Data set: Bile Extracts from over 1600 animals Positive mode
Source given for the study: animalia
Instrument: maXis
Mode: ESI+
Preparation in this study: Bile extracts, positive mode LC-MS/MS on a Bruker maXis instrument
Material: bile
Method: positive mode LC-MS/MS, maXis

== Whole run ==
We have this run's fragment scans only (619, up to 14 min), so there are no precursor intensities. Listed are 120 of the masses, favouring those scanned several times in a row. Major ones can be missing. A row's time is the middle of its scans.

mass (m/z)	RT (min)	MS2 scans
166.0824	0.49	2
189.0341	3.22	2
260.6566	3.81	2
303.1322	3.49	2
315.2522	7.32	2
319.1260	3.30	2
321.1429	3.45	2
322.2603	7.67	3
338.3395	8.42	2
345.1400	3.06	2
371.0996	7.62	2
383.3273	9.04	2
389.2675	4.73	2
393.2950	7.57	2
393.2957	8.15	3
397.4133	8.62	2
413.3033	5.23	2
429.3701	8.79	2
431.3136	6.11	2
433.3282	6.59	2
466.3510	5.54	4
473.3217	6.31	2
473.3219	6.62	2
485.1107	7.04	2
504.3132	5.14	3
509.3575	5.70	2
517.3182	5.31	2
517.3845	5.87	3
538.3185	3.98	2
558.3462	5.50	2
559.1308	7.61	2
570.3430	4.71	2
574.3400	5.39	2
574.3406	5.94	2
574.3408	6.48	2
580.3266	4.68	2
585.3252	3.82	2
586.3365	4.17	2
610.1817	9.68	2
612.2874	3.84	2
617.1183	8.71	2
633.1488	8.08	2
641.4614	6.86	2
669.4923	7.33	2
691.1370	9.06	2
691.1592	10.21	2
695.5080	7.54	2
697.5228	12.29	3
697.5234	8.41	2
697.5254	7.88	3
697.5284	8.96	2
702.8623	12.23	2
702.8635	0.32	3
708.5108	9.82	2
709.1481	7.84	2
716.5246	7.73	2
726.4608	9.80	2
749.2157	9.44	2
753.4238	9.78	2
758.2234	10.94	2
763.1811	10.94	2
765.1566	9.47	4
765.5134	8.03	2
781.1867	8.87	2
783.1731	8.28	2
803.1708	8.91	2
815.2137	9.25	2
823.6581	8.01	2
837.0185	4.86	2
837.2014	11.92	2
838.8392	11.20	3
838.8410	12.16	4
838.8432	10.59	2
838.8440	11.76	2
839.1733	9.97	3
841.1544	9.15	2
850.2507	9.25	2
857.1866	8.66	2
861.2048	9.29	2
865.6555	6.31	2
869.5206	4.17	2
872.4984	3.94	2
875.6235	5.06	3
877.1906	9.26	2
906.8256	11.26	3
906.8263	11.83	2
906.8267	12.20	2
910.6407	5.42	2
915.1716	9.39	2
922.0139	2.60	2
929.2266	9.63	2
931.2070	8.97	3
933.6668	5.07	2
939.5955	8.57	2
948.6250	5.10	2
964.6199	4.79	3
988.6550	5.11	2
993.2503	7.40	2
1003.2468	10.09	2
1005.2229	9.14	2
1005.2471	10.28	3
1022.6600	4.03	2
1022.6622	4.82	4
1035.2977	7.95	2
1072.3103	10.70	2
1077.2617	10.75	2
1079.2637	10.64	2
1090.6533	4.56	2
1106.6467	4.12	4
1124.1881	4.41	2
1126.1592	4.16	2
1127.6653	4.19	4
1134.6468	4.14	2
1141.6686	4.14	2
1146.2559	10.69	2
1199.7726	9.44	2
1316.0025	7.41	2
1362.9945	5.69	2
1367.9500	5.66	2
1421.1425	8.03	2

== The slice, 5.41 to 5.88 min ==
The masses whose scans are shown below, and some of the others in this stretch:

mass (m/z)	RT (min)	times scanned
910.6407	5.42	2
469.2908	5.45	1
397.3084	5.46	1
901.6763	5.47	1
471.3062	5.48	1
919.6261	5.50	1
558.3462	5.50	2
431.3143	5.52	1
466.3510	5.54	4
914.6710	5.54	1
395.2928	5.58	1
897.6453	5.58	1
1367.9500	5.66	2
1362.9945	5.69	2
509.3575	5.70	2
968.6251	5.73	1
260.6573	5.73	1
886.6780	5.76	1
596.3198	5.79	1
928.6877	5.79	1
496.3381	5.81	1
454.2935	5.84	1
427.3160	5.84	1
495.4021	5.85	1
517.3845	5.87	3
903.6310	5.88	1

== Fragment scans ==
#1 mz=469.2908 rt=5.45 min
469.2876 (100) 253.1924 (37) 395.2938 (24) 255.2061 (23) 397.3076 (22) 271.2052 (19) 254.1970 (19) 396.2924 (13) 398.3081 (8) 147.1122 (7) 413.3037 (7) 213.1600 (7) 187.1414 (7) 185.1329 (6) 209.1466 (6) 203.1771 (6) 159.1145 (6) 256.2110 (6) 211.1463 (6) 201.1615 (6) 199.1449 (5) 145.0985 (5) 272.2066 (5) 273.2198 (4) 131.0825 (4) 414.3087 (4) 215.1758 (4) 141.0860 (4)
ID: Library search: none. No confident formula. Precursor loses C2H2O3 to 395.2938.

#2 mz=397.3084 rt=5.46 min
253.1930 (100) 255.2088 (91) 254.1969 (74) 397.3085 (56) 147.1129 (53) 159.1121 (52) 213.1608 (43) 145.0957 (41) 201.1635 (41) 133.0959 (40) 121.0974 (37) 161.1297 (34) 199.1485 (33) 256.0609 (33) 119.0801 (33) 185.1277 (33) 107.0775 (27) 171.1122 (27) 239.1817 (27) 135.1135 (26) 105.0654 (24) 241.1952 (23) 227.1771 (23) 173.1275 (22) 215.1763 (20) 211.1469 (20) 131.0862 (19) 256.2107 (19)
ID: Best ion formula, uncertain: C27H41O2+. Another ion of the same compound would help confirm this. Much of the strong signal is not assigned to this ion.

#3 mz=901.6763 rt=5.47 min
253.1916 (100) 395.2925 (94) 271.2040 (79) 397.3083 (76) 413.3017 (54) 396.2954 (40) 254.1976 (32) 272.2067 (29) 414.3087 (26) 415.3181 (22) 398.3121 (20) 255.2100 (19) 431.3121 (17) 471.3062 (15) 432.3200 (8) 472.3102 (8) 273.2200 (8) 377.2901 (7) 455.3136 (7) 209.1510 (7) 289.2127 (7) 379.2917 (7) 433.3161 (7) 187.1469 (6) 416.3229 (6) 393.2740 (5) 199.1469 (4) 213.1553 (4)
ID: Ion formula C54H93O10+; adduct and structure open.
Possible structures for C27H46O5 [2M+H]+ (probability):
  3alpha,12alpha,22-Trihydroxy-5beta-cholestan-26-oic acid, CC(CCC(O)C(C)C1CCC2C3CCC4CC(O)CCC4(C)C3CC(O)C12C)C(=O)O: 0.20
  CC(CCCC(C)C1C(O)CC2C3C(O)CC4CC(O)CCC4(C)C3CCC21C)C(=O)O: 0.04
  not listed: 0.76
Peak assignments:
  187.1469 C14H19+
  199.1469 C15H19+
  255.2100 C19H27+
  271.2040 C19H27O+
  273.2200 C19H29O+
  377.2901 C20H41O6+
  395.2925 C27H39O2+
  397.3083 C27H41O2+
  413.3017 C27H41O3+
  415.3181 C27H43O3+
  431.3121 C27H43O4+
  433.3161 C23H45O7+
  455.3136 C29H43O4+

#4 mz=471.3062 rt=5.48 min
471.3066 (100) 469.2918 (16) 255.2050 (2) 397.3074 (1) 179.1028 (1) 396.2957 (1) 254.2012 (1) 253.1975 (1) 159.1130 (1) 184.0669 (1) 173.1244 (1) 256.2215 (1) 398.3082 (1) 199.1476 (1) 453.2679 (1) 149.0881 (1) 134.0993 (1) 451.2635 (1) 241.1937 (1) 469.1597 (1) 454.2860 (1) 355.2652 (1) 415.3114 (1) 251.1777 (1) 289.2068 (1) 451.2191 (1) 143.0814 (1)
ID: Best ion formula, uncertain: C27H44NaO5+. Another ion of the same compound would help confirm this.

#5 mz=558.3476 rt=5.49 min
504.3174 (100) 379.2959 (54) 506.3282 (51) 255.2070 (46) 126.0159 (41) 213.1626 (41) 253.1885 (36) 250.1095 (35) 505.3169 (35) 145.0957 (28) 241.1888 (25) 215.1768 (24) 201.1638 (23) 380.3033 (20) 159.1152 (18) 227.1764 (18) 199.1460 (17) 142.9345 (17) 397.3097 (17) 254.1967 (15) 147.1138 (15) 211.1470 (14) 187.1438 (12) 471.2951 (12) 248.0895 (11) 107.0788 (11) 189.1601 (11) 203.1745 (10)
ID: Best ion formula, uncertain: C29H52NO7S+.
Possible structures for C29H51NO7S [M+H]+ (probability):
  CC(CCCC(C)C1CCC2C3C(O)CC4CC(O)CCC4(C)C3CC(O)C12C)C(=O)NCCS(=O)(=O)O: 0.32
  not listed: 0.68
Peak assignments:
  159.1152 C12H15+
  199.1460 C15H19+
  201.1638 C15H21+
  211.1470 C16H19+
  213.1626 C16H21+
  248.0895 C13H14NO4+
  250.1095 C10H20NO4S+
  379.2959 C27H39O+
  380.3033 C19H42NO6+
  504.3174 C29H46NO4S+ loss of 3 H2O
  505.3169 C26H49O7S+ loss of C3H3N

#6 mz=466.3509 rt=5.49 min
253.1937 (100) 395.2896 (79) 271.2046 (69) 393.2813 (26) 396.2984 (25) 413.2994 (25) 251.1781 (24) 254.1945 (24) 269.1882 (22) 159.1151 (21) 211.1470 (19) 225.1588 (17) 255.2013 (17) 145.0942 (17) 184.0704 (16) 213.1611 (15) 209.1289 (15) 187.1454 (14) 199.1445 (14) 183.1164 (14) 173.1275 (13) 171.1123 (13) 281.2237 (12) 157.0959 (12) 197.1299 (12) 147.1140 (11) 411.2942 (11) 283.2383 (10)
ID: Likely formula C27H44O5 ([M+NH4]+, ion C27H48NO5+). Much of the strong signal is not assigned to this ion.

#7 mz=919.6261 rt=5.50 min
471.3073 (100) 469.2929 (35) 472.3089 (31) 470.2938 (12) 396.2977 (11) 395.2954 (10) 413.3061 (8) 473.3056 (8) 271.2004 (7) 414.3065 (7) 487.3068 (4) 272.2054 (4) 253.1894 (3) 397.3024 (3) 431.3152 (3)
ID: Elutes with scan 6, and the two masses fit one molecule, C27H44O5, as [M+NH4]+ there and [2M+Na]+ here. The ion is then C54H88NaO10+.
Peak assignments:
  271.2004 C17H28NaO+
  395.2954 C27H39O2+
  413.3061 C27H41O3+

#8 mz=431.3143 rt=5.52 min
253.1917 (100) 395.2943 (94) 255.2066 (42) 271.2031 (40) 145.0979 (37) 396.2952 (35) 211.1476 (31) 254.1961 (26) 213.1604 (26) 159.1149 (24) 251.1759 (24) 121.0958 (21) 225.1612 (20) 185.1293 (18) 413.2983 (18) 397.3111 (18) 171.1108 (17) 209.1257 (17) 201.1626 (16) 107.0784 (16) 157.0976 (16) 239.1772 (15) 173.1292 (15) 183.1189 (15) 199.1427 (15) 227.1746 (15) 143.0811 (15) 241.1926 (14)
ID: Comes out with scan 6, and the two masses fit one molecule, C27H44O5, as [M+NH4]+ there and [M+H-H2O]+ here. The ion is then C27H43O4+.

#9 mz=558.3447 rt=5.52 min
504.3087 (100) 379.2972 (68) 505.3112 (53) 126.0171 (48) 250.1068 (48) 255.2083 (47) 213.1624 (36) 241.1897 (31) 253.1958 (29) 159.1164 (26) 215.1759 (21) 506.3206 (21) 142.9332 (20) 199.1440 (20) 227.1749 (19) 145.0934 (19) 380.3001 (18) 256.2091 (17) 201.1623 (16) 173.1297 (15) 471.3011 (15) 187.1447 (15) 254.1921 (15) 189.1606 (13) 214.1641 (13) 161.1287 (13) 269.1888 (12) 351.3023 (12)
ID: Tentatively CC(CCCC(C)C1CCC2C3C(O)CC4CC(O)CCC4(C)C3CC(O)C12C)C(=O)NCCS(=O)(=O)O or a related isomer (C29H51NO7S, [M+H]+).
Possible structures for C29H51NO7S [M+H]+ (probability):
  CC(CCCC(C)C1CCC2C3C(O)CC4CC(O)CCC4(C)C3CC(O)C12C)C(=O)NCCS(=O)(=O)O: 0.44
  not listed: 0.56
Peak assignments:
  126.0171 C5H4NO3+
  159.1164 C12H15+
  201.1623 C15H21+
  213.1624 C16H21+
  250.1068 C13H16NO4+
  255.2083 C19H27+
  269.1888 C19H25O+
  351.3023 C26H39+
  379.2972 C27H39O+

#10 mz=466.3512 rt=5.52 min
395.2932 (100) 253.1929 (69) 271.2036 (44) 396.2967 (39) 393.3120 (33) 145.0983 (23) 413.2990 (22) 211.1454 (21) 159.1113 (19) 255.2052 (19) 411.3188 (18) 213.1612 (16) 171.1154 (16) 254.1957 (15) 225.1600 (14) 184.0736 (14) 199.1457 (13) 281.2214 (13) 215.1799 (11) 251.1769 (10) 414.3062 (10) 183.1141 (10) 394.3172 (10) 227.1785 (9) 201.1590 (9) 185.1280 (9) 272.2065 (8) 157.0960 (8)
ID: Ion formula C27H48NO5+; adduct and structure open. A better scan would help confirm this. Much of the strong signal is not assigned to this ion.

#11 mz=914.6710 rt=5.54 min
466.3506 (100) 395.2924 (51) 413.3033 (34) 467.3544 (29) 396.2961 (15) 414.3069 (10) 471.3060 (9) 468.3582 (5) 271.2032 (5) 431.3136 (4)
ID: Elutes with scan 6, and together they fit one molecule, C27H44O5, as [M+NH4]+ there and [2M+NH4]+ here. That would make the ion C54H92NO10+.
Peak assignments:
  271.2032 C19H27O+
  395.2924 C27H39O2+
  413.3033 C27H41O3+
  431.3136 C27H43O4+

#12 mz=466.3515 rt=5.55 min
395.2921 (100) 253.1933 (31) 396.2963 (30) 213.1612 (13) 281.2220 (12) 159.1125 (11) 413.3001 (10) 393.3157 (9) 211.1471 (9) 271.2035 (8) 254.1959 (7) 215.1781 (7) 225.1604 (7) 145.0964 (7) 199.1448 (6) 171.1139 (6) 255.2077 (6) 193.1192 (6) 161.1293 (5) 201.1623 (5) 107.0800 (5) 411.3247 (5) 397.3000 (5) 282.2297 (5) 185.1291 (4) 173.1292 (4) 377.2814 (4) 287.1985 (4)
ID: Likely formula C27H44O5 ([M+NH4]+, ion C27H48NO5+). A better scan would help confirm this.
Possible structures for C27H44O5 [M+NH4]+ (probability):
  CC(CCC(O)C(C)C(=O)O)C1CCC2C3C(O)C=C4CC(O)CCC4(C)C3CCC12C: 0.08
  CC(=CCCC(C)C1CCC2C3C(O)CC4CC(O)CCC4(C)C3CC(O)C12C)C(=O)O: 0.04
  not listed: 0.88
Peak assignments:
  201.1623 C15H21+
  211.1471 C16H19+
  215.1781 C16H23+
  253.1933 C19H25+
  377.2814 C27H37O+
  395.2921 C27H39O2+

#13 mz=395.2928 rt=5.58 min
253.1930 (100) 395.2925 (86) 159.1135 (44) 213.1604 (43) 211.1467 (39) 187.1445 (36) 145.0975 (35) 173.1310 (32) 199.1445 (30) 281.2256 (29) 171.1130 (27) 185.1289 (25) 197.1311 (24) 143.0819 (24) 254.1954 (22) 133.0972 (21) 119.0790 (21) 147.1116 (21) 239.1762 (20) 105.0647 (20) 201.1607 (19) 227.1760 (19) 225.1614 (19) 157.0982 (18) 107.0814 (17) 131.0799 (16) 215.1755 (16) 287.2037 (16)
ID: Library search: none. Formula candidates: C22H39N2O4+, score 0.08. By mass alone: 147.1116 C6H15N2O2+, 131.0799 C5H11N2O2+, 105.0647 C3H9N2O2+.

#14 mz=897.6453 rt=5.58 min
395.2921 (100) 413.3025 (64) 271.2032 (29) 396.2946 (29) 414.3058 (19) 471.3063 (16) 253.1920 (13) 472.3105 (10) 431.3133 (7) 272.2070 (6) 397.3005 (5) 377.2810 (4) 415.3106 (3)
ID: Appears at about the same time as scan 6, and the two masses fit one molecule, C27H44O5, as [M+NH4]+ there and [2M+H]+ here. That would make the ion C54H89O10+.
Possible structures for C27H44O5 [2M+H]+ (probability):
  CC1CCC(C(C)C2CCC3C4C(O)CC5CC(O)CCC5(C)C4CC(O)C23C)OC1=O: 0.08
  CC(=CCCC(C)C1CCC2C3C(O)CC4CC(O)CCC4(C)C3CC(O)C12C)C(=O)O: 0.07
  not listed: 0.85
Peak assignments:
  271.2032 C19H27O+
  395.2921 C27H39O2+
  413.3025 C27H41O3+
  431.3133 C27H43O4+

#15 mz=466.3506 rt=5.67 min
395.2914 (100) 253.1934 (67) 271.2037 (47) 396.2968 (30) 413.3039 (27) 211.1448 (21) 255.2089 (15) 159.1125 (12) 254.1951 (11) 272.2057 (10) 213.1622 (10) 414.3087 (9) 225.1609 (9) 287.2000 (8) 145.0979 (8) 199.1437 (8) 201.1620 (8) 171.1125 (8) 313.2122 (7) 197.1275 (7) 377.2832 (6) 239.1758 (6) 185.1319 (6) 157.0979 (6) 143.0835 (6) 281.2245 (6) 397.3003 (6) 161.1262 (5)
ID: Likely formula C27H44O5 ([M+NH4]+, ion C27H48NO5+).
Peak assignments:
  185.1319 C14H17+
  201.1620 C15H21+
  213.1622 C16H21+
  253.1934 C19H25+
  255.2089 C19H27+
  377.2832 C27H37O+
  395.2914 C27H39O2+
  413.3039 C27H41O3+ loss of 2 H2O + NH3

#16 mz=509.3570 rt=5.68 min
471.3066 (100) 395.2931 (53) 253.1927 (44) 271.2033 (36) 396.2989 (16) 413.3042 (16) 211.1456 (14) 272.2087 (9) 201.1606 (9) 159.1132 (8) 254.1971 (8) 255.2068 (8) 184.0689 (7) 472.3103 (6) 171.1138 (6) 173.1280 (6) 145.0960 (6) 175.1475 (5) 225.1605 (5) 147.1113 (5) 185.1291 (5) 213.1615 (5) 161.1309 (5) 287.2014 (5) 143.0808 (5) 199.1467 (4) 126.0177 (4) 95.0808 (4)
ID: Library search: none. No confident formula. By mass alone: 147.1113 C6H15N2O2+, 145.0960 C6H13N2O2+.

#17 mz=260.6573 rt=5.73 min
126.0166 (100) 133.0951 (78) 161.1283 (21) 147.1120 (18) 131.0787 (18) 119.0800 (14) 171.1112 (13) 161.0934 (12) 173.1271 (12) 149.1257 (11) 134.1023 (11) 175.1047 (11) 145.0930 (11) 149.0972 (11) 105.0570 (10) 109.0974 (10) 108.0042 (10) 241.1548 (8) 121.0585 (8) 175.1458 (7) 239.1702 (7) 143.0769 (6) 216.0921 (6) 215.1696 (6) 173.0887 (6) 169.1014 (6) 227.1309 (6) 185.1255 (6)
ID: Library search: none. No confident formula.

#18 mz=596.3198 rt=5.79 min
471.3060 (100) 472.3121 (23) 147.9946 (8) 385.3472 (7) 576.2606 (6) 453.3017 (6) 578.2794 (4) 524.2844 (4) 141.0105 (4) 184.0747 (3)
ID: Likely CC(CCC(O)C(C)C(=O)NCCS(=O)(=O)O)C1CCC2C3C(O)CC4CC(O)CCC4(C)C3CC(O)C12C or a close isomer (C29H51NO8S, [M+Na]+). Another ion of the same compound would help confirm this.
Peak assignments:
  471.3060 C27H44NaO5+

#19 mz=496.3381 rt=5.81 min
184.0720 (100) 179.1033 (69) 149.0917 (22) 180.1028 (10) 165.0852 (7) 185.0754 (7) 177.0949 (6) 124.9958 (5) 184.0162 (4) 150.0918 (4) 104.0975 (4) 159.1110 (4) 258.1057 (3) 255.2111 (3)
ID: Best ion formula, uncertain: C24H51NO7P+.
Peak assignments:
  150.0918 C9H12NO+
  180.1028 C10H14NO2+
  184.0162 C7H7NO3P+
  184.0720 C5H15NO4P+

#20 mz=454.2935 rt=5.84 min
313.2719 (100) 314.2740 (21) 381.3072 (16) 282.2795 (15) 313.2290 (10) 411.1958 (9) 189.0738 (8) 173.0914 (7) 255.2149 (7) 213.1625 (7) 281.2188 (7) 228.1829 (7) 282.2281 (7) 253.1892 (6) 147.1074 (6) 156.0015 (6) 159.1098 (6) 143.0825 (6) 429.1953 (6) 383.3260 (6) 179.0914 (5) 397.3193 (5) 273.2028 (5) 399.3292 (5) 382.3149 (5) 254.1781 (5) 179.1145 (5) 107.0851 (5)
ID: Lipid: LPE 16:0 (C21H44NO7P, [M+H]+). Branching and the place of the chain on the backbone are not determined.
Peak assignments:
  107.0851 C8H11+
  213.1625 C16H21+
  282.2795 C18H36NO+
  313.2719 C19H37O3+

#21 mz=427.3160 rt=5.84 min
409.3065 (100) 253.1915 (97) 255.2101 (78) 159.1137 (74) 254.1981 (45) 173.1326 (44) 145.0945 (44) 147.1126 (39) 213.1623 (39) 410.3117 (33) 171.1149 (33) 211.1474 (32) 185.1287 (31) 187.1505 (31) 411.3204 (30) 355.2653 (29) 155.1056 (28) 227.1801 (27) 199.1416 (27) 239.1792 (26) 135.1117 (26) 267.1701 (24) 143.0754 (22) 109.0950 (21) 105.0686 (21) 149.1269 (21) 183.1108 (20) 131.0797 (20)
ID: Ion formula C28H43O3+; adduct and structure open. A better scan would help confirm this. Much of the strong signal is not assigned to this ion.

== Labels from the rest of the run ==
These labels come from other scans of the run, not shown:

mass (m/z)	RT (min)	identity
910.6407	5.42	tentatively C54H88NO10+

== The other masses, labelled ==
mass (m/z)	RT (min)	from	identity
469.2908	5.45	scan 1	not assigned
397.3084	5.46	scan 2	tentatively C27H41O2+ (the spectrum may be mixed)
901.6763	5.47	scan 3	C54H93O10+
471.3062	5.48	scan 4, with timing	probably [M+Na]+ of the molecule that gives 466.3510 (C27H44O5)
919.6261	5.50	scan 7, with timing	probably [2M+Na]+ of the molecule that gives 466.3510 (C27H44O5)
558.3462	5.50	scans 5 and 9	tentatively CC(CCCC(C)C1CCC2C3C(O)CC4CC(O)CCC4(C)C3CC(O)C12C)C(=O)NCCS(=O)(=O)O or an isomer, C29H51NO7S [M+H]+
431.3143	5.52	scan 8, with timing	probably [M+H-H2O]+ of the molecule that gives 466.3510 (C27H44O5)
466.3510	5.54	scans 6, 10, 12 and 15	probably C27H44O5 [M+NH4]+ (the spectrum may be mixed)
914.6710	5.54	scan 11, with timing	probably [2M+NH4]+ of the molecule that gives 466.3510 (C27H44O5)
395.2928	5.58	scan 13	not assigned
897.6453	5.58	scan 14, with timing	probably [2M+H]+ of the molecule that gives 466.3510 (C27H44O5)
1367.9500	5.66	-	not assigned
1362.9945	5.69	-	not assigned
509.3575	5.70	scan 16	not assigned
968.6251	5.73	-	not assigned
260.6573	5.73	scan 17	not assigned
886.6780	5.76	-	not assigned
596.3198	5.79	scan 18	likely CC(CCC(O)C(C)C(=O)NCCS(=O)(=O)O)C1CCC2C3C(O)CC4CC(O)CCC4(C)C3CC(O)C12C or an isomer, C29H51NO8S [M+Na]+
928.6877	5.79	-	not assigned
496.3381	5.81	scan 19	tentatively C24H51NO7P+
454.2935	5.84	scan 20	LPE 16:0, C21H44NO7P [M+H]+
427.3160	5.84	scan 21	probably C28H43O3+ (the spectrum may be mixed)
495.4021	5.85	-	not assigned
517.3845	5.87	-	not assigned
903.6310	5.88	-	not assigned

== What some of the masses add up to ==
- At 5.54 min, 6 masses probably come from one molecule, C27H44O5: 466.3510 [M+NH4]+, 471.3062 [M+Na]+, 431.3143 [M+H-H2O]+, 897.6453 [2M+H]+, 919.6261 [2M+Na]+ and 914.6710 [2M+NH4]+.